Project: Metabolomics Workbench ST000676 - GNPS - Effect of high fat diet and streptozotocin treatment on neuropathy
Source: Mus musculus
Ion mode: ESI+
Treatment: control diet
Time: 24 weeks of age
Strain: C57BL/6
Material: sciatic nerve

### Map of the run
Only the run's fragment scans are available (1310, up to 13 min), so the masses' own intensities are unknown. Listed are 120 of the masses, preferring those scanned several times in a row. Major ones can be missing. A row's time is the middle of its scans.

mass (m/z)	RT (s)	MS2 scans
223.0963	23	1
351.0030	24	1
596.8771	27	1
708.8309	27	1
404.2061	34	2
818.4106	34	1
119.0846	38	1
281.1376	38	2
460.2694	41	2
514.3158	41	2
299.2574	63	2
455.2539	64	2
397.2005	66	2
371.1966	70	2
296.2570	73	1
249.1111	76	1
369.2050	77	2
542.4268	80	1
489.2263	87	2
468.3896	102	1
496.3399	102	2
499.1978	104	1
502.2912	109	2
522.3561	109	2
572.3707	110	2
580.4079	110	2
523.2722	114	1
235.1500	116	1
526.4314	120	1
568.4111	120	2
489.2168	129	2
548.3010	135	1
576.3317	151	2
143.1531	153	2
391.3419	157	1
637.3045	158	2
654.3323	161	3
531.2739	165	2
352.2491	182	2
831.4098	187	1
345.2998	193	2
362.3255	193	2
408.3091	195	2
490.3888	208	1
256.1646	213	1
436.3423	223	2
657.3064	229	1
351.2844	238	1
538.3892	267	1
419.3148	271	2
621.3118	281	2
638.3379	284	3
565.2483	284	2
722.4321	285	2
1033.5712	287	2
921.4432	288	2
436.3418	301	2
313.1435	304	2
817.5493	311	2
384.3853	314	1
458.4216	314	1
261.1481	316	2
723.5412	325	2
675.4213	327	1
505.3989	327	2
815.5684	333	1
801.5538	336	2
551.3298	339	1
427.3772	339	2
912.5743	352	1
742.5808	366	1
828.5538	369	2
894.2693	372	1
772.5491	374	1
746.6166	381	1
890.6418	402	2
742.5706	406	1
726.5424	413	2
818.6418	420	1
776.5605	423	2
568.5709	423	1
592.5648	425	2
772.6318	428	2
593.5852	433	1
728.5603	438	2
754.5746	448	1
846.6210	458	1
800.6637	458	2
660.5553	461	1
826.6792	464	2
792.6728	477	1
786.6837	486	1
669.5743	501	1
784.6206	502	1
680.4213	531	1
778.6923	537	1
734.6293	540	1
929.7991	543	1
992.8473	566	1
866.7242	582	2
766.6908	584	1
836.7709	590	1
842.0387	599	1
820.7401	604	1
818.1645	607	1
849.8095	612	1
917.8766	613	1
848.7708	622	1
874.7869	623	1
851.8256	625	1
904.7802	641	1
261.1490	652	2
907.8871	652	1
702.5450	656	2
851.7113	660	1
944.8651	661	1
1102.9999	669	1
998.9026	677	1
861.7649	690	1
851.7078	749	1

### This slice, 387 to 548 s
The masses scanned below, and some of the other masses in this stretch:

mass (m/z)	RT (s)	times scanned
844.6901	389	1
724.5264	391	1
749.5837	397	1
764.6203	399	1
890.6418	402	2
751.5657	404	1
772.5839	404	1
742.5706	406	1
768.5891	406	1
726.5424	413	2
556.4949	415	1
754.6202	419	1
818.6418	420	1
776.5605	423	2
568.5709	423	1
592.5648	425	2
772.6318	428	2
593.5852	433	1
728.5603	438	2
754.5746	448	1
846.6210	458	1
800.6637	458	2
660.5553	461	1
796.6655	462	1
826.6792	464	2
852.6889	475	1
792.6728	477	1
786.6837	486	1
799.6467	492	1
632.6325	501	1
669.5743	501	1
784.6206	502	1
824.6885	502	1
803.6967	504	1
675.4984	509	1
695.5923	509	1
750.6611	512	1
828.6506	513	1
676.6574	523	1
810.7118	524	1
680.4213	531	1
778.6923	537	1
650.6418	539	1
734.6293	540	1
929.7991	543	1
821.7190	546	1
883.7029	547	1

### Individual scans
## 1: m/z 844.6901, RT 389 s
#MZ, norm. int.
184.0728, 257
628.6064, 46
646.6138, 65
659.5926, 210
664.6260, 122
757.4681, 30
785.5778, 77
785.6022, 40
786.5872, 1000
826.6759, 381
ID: Tentative composition C48H94NO10+.

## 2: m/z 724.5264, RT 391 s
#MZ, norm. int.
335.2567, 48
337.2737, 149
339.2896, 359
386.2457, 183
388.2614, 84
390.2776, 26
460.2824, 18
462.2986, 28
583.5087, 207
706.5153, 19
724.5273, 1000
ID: Tentatively the lipid PE O-36:5 (C41H74NO7P, [M+H]+). Confidence 0.64.
Fragment ions: m/z 724.5273 C41H75NO7P+ (precursor); m/z 706.5153 C41H73NO6P+; m/z 583.5087 C39H67O3+; m/z 462.2986 C23H45NO6P+; m/z 460.2824 C23H43NO6P+; m/z 339.2896 C21H39O3+; m/z 337.2737 C21H37O3+; m/z 335.2567 C21H35O3+

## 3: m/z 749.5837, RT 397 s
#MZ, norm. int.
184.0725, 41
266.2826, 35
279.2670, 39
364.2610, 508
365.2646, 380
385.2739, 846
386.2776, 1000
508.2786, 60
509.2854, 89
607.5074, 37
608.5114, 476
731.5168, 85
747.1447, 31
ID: Formula candidates: C40H82N2O8P+ 0.08.

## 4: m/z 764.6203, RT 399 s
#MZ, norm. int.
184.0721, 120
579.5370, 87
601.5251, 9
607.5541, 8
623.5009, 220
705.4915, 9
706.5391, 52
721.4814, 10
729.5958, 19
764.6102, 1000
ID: Tentatively the lipid PC O-34:0;O (C42H86NO8P, [M+H]+). Confidence 0.62.
Fragment ions: m/z 764.6102 C42H87NO8P+ (precursor); m/z 706.5391 C38H77NO8P+; m/z 623.5009 C34H72O7P+; m/z 579.5370 C40H69NO+•; m/z 184.0721 C5H15NO4P+

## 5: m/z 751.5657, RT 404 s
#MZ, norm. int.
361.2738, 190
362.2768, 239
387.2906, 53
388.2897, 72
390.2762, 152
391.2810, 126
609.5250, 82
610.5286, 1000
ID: Tentative composition C44H80O7P+. Another ion of the same compound would help confirm this. Confidence 0.70.
Fragment ions: m/z 610.5286 C41H70O3+•; m/z 609.5250 C41H69O3+; m/z 391.2810 C24H39O4+; m/z 390.2762 C24H38O4+•; m/z 387.2906 C25H39O3+; m/z 361.2738 C23H37O3+

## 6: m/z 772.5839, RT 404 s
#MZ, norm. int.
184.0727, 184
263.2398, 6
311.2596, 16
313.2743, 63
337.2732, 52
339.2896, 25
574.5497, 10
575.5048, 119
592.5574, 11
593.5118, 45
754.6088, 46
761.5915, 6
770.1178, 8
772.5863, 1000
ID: Tentative composition C43H83NO8P+. A better scan would help confirm this. Confidence 0.73.
Fragment ions: m/z 772.5863 C43H83NO8P+ (precursor); m/z 593.5118 C37H69O5+; m/z 574.5497 C38H72NO2+; m/z 339.2896 C21H39O3+; m/z 337.2732 C21H37O3+; m/z 313.2743 C19H37O3+; m/z 184.0727 C5H15NO4P+

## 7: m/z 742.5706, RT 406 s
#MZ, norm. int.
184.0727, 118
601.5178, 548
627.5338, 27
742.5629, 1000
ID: Formula candidates: C42H81NO7P+ 0.13.

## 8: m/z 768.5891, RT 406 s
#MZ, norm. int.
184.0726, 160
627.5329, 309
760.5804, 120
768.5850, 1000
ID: C44H83NO7P+; most likely C44H82NO7P as [M+H]+. No structure assigned. Confidence 0.75.
Fragment ions: m/z 768.5850 C44H83NO7P+ (precursor); m/z 627.5329 C41H71O4+; m/z 184.0726 C5H15NO4P+

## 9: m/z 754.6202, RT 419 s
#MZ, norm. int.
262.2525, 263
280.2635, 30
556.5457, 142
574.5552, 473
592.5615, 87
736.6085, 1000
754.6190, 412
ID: Tentatively the lipid HexCer 38:2;O2 (C44H83NO8, [M+H]+). Confidence 0.65.
Fragment ions: m/z 754.6190 C44H84NO8+ (precursor); m/z 736.6085 C44H82NO7+; m/z 592.5615 C38H74NO3+; m/z 574.5552 C38H72NO2+; m/z 556.5457 C38H70NO+; m/z 262.2525 C18H32N+

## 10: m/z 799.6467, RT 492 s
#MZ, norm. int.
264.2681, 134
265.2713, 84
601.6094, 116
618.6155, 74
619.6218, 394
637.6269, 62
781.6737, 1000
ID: Tentative composition C48H88NaO7+. Another ion of the same compound would help confirm this. Much of the strong signal is not assigned to this ion.

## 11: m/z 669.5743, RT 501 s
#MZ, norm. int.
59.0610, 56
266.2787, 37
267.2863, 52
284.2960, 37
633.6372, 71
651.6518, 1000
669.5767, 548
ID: Tentative composition C39H77N2O6+. Another ion of the same compound would help confirm this.

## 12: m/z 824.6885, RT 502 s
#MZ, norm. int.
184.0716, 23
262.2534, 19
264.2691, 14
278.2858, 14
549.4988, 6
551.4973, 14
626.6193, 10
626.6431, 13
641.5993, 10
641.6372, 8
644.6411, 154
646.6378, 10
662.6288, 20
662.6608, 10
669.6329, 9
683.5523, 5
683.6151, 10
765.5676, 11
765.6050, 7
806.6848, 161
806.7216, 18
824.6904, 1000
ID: Tentative composition C49H95NO6P+. Another ion of the same compound would help confirm this. Confidence 0.54.
Fragment ions: m/z 824.6904 C49H95NO6P+ (precursor); m/z 662.6608 C47H84N+; m/z 662.6288 C47H82O+•; m/z 626.6431 C40H84NO3+; m/z 626.6193 C43H80NO+; m/z 264.2691 C18H34N+; m/z 262.2534 C18H32N+; m/z 184.0716 C5H15NO4P+

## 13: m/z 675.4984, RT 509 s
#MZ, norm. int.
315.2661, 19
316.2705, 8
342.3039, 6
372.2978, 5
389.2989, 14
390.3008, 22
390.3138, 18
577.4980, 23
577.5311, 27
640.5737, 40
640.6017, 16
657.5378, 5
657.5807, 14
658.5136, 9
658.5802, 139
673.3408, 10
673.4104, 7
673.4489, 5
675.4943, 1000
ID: Tentative composition C39H72KO6+. Another ion of the same compound would help confirm this.

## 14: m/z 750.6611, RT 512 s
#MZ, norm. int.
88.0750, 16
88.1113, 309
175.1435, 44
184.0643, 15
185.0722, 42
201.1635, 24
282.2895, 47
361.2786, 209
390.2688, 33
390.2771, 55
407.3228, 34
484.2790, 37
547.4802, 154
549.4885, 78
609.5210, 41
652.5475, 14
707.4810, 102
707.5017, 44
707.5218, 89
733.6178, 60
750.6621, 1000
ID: Low-mass fragments fit 88.1113 C5H14N+, 88.0750 C4H10NO+.

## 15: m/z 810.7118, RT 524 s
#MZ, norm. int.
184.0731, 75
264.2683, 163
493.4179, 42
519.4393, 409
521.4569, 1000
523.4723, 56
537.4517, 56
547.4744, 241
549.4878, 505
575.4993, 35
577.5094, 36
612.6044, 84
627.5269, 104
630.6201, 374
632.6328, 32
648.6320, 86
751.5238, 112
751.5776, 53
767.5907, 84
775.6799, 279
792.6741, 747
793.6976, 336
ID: Tentative composition C49H94NO7+. The selected precursor is its M+2 isotope peak. Confidence 0.51.

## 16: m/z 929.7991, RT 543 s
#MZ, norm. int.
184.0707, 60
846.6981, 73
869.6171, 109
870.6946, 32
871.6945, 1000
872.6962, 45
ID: Tentative composition C57H105N2O7+. Another ion of the same compound would help confirm this. Much of the strong signal is not assigned to this ion.

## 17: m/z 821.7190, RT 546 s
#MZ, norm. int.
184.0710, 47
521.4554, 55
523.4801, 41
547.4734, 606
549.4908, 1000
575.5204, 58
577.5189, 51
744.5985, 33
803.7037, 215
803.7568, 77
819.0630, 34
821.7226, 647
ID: Tentative composition C51H97O7+. Another ion of the same compound would help confirm this.

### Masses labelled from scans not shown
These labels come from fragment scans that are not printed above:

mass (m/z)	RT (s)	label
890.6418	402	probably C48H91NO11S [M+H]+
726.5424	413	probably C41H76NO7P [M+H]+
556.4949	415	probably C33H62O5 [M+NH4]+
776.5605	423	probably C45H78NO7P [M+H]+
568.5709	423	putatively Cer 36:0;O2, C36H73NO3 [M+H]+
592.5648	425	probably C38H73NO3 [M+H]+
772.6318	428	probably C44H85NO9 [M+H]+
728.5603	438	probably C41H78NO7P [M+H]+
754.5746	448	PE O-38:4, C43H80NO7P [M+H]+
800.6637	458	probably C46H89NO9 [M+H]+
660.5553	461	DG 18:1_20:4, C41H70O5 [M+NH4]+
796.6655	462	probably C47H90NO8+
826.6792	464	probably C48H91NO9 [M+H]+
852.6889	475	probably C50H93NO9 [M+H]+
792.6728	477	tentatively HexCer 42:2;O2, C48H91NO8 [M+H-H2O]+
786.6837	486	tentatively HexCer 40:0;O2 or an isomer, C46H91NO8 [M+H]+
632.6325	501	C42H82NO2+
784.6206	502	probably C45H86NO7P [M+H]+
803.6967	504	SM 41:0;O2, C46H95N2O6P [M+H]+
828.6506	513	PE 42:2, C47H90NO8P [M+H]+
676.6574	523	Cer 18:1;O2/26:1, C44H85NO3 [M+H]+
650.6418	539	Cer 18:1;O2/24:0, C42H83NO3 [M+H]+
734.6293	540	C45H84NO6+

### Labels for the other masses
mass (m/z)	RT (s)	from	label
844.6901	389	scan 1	tentatively C48H94NO10+
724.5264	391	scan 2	tentatively PE O-36:5, C41H74NO7P [M+H]+
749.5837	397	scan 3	unassigned
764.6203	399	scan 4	tentatively PC O-34:0;O, C42H86NO8P [M+H]+
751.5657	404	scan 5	tentatively C44H80O7P+
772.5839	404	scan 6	tentatively C43H83NO8P+
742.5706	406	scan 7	unassigned
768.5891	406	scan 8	probably C44H82NO7P [M+H]+
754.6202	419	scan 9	tentatively HexCer 38:2;O2, C44H83NO8 [M+H]+
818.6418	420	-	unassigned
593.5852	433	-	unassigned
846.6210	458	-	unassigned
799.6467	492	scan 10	tentatively C48H88NaO7+ (the spectrum may be mixed)
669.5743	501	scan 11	tentatively C39H77N2O6+
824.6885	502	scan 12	tentatively C49H95NO6P+
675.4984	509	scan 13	tentatively C39H72KO6+
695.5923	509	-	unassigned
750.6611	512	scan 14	unassigned
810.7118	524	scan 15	perhaps an isotope peak of C49H94NO7+
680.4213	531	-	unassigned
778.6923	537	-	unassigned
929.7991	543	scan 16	tentatively C57H105N2O7+ (the spectrum may be mixed)
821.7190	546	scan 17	tentatively C51H97O7+
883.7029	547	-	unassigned